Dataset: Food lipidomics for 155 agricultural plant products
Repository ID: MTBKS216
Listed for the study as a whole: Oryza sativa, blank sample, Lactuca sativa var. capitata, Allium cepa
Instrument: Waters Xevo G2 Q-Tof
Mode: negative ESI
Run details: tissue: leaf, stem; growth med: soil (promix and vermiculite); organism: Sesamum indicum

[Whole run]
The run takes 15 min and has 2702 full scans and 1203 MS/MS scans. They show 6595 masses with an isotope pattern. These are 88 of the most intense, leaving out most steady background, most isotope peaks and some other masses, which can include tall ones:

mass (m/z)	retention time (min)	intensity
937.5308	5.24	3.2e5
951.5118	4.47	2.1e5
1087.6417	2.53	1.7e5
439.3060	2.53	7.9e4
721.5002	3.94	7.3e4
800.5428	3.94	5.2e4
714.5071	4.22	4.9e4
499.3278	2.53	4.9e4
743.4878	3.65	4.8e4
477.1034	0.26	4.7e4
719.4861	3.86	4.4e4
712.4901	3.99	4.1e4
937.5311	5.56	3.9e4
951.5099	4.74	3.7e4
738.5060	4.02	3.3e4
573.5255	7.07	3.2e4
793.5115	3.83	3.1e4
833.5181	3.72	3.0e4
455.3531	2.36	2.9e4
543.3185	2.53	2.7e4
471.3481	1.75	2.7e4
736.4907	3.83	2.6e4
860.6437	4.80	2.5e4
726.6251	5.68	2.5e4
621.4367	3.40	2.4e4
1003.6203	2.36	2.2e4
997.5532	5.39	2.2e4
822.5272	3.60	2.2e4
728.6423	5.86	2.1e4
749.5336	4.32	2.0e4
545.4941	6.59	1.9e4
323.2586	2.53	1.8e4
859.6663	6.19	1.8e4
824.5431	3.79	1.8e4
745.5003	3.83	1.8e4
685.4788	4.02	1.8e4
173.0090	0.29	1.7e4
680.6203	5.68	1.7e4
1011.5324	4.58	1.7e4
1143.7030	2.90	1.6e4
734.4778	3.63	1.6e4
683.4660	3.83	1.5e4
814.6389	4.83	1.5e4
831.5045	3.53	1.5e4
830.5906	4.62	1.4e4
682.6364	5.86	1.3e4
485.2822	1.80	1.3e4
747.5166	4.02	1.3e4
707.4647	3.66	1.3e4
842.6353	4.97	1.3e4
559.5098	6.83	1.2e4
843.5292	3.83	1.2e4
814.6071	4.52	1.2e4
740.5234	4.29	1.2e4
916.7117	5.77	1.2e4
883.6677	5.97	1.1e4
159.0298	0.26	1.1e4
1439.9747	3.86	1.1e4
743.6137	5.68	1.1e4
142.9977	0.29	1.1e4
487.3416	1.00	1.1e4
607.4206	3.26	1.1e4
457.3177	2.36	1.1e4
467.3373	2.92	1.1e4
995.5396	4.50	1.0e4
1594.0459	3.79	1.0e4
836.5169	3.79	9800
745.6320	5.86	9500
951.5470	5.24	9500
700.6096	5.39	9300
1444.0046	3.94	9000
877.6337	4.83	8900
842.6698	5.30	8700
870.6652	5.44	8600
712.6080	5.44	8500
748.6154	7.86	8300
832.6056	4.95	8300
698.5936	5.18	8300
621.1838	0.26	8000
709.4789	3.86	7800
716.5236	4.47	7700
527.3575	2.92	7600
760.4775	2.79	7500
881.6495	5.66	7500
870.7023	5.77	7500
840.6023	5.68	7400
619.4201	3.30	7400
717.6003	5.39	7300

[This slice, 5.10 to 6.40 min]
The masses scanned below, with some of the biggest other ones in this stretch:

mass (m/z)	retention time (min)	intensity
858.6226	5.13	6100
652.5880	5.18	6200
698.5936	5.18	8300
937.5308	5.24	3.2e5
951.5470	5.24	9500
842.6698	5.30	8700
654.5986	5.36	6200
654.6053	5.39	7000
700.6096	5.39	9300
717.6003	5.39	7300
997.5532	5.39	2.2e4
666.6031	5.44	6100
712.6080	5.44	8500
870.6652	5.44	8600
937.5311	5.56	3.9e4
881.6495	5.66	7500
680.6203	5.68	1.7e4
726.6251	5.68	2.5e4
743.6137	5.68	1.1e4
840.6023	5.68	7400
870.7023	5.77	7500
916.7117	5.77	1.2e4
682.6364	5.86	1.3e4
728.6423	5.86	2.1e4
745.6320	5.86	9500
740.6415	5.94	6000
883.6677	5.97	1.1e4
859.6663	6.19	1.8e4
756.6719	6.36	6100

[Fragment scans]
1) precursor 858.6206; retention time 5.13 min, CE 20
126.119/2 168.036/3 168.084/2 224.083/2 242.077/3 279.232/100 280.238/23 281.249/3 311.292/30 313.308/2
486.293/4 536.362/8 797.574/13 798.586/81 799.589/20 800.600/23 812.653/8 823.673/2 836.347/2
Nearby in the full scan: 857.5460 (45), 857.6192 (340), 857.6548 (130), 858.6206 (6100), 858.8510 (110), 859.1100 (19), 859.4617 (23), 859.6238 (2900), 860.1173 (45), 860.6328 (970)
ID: The ion is C47H89NO10P-. This scan alone may not settle the call.

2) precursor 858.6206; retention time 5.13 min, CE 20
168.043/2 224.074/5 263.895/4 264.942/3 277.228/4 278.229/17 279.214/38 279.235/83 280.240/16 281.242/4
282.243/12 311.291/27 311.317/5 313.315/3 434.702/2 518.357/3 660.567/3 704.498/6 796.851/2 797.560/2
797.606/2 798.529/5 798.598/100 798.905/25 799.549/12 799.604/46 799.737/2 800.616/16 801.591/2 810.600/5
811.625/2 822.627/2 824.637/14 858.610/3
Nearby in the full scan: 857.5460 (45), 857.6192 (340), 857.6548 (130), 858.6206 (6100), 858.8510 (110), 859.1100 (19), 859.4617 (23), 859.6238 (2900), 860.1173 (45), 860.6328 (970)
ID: Tentatively the lipid PC 38:2 (C46H88NO8P, [M+HCOO]-).
Peak assignments: 279.214: C21H27-; 282.243: C17H32NO2-; 798.598: C45H85NO8P- loss of C2H4O2; 799.549: C44H80O10P- loss of C3H9N; 800.616: C45H87NO8P- loss of C2H2O2; 810.600: C46H85NO8P- loss of CH4O2

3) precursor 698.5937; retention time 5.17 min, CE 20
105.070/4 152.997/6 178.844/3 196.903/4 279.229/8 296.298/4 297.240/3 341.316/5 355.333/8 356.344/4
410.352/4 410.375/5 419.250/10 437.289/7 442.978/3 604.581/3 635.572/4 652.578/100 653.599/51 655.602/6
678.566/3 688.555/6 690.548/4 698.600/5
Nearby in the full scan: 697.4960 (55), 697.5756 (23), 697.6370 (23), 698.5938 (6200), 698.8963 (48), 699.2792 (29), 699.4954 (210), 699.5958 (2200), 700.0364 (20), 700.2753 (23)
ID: Tentative composition C41H80NO7-.

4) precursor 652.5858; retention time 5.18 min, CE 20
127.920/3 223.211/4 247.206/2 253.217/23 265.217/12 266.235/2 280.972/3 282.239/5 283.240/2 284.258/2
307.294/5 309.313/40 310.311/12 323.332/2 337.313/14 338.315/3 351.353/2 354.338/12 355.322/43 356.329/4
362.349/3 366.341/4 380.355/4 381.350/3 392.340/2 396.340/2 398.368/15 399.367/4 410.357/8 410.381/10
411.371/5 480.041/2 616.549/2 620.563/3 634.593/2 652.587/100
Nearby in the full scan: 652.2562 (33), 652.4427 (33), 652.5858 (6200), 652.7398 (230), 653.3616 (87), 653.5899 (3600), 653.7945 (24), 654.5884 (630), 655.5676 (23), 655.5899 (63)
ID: Tentative composition C40H78NO5-.
Peak assignments: 247.206: C17H27O-; 253.217: C16H29O2-; 265.217: C17H29O2-; 284.258: C17H34NO2-; 309.313: C21H41O-; 310.311: C20H40NO-; 323.332: C22H43O-; 337.313: C22H41O2-; 354.338: C22H44NO2-; 355.322: C22H43O3-; 380.355: C24H46NO2-; 620.563: C39H74NO4- loss of CH4O; 652.587: precursor

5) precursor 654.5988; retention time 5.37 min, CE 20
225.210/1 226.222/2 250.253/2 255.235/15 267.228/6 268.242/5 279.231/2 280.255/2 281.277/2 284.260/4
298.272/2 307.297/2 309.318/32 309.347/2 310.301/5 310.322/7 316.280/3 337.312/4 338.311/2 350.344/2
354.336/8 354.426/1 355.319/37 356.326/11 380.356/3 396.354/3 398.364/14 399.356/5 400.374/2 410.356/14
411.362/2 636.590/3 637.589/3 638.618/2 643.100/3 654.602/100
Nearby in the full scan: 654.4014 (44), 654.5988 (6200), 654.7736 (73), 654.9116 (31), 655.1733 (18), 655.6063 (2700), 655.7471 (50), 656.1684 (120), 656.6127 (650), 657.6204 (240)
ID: Likely formula C40H81NO5 ([M-H]-, ion C40H80NO5-). This scan alone may not settle the call.
Peak assignments: 250.253: C17H32N-; 279.231: C18H31O2-; 284.260: C17H34NO2-; 309.318: C21H41O-; 337.312: C22H41O2-; 350.344: C23H44NO-; 354.336: C22H44NO2-; 355.319: C22H43O3-; 398.364: C24H48NO3-; 636.590: C40H78NO4- loss of H2O; 654.602: precursor

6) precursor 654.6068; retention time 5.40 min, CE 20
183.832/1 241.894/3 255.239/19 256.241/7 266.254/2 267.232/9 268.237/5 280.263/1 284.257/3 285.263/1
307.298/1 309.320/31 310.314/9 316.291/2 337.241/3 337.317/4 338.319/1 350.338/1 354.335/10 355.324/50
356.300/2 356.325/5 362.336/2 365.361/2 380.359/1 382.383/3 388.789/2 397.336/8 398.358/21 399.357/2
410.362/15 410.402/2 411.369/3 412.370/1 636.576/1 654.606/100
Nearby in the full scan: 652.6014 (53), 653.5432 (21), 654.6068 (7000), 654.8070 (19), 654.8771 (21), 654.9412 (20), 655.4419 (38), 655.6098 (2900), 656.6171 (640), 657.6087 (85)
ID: Likely formula C40H81NO5 ([M-H]-, ion C40H80NO5-). Class: Sphingolipids.
Peak assignments: 267.232: C17H31O2-; 284.257: C17H34NO2-; 354.335: C22H44NO2-; 410.362: C25H48NO3-; 654.606: precursor

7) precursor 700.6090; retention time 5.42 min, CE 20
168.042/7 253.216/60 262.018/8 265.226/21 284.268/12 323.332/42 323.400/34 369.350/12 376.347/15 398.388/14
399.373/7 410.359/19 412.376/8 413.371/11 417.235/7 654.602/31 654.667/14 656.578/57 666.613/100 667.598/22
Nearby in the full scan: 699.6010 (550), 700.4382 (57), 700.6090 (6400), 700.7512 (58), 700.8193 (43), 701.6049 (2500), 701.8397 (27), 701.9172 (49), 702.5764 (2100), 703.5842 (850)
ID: Elutes with scan 6, and the two masses fit one molecule, C40H81NO5, as [M-H]- there and [M+HCOO]- here. The ion is then C41H82NO7-.

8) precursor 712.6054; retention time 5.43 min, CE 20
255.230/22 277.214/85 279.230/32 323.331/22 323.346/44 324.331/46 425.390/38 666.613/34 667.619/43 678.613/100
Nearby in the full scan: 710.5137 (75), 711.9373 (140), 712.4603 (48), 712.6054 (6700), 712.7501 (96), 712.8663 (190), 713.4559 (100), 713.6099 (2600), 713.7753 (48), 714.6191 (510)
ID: Tentative composition C42H82NO7-. Some main peaks are unassigned, so the spectrum may be mixed.

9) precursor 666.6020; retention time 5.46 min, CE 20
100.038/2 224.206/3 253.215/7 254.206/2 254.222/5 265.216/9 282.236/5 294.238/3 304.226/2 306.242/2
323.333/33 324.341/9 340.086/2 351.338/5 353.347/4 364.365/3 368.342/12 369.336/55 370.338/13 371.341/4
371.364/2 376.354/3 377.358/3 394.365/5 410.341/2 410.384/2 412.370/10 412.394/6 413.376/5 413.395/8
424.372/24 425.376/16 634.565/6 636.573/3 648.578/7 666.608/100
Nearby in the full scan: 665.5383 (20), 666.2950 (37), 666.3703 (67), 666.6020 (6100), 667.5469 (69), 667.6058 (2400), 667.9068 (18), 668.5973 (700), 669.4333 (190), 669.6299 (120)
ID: Tentative composition C41H80NO5-.
Peak assignments: 253.215: C16H29O2-; 265.216: C17H29O2-; 323.333: C22H43O-; 369.336: C23H45O3-; 666.608: precursor

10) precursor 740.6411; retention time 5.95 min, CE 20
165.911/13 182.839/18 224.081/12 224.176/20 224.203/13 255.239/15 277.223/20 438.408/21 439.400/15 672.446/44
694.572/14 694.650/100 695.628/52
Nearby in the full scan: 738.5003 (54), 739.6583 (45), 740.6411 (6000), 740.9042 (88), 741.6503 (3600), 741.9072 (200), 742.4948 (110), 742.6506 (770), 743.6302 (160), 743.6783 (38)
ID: Tentative composition C44H86NO7-. This scan alone may not settle the call. Some main peaks are unassigned, so the spectrum may be mixed.

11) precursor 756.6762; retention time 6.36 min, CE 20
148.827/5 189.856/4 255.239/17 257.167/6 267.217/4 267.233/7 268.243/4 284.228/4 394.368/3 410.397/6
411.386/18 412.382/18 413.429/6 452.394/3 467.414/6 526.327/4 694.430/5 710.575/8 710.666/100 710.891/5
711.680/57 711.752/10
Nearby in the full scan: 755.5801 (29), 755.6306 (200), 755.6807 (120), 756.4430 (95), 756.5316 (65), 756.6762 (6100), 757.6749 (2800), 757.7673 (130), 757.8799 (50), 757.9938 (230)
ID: Tentative composition C45H90NO7-. Class: Sphingolipids.
Peak assignments: 267.233: C17H31O2-; 410.397: C26H52NO2-; 412.382: C25H50NO3-; 710.666: C44H88NO5- loss of CH2O2

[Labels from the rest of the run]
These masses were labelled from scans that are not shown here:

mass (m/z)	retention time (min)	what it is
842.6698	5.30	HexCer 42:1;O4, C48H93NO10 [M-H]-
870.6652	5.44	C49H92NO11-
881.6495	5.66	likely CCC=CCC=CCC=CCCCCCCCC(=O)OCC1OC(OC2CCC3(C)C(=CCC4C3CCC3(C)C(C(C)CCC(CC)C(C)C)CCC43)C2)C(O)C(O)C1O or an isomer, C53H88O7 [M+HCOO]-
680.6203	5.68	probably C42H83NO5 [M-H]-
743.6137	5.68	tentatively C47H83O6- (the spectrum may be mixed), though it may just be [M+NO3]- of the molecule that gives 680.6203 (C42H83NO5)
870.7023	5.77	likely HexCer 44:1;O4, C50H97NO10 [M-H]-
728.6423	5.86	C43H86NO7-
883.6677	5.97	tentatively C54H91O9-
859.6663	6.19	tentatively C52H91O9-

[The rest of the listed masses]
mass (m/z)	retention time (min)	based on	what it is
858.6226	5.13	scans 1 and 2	tentatively PC 38:2, C46H88NO8P [M+HCOO]-
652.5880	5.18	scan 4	tentatively C40H78NO5-
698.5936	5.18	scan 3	tentatively C41H80NO7-
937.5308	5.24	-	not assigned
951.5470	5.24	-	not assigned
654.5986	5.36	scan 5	probably C40H81NO5 [M-H]-
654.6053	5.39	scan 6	probably C40H81NO5 [M-H]-
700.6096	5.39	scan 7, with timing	probably [M+HCOO]- of the molecule that gives 654.6053 (C40H81NO5)
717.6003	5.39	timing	probably [M+NO3]- of the molecule that gives 654.6053 (C40H81NO5)
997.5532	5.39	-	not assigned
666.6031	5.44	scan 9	tentatively C41H80NO5-
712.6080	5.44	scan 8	tentatively C42H82NO7- (the spectrum may be mixed)
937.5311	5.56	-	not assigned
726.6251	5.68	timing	probably [M+HCOO]- of the molecule that gives 680.6203 (C42H83NO5)
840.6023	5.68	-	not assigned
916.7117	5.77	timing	probably [M+HCOO]- of the molecule that gives 870.7023 (likely HexCer 44:1;O4)
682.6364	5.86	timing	probably [M-H]- of the molecule that gives 728.6423 (C42H85NO5)
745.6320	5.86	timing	probably [M+NO3]- of the molecule that gives 728.6423 (C42H85NO5)
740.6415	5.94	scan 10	tentatively C44H86NO7- (the spectrum may be mixed)
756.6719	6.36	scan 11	tentatively C45H90NO7-

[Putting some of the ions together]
- At 5.39 min, 3 masses probably come from one molecule, C40H81NO5: 654.6053 [M-H]-, 700.6096 [M+HCOO]- and 717.6003 [M+NO3]-.
- At 5.68 min, 2 masses probably come from one molecule, C42H83NO5: 680.6203 [M-H]- and 726.6251 [M+HCOO]-.
- At 5.77 min, 2 masses probably come from one molecule, likely HexCer 44:1;O4 (C50H97NO10): 870.7023 [M-H]- and 916.7117 [M+HCOO]-.
- At 5.86 min, 3 masses probably come from one molecule, C42H85NO5: 728.6423 [M+HCOO]-, 682.6364 [M-H]- and 745.6320 [M+NO3]-.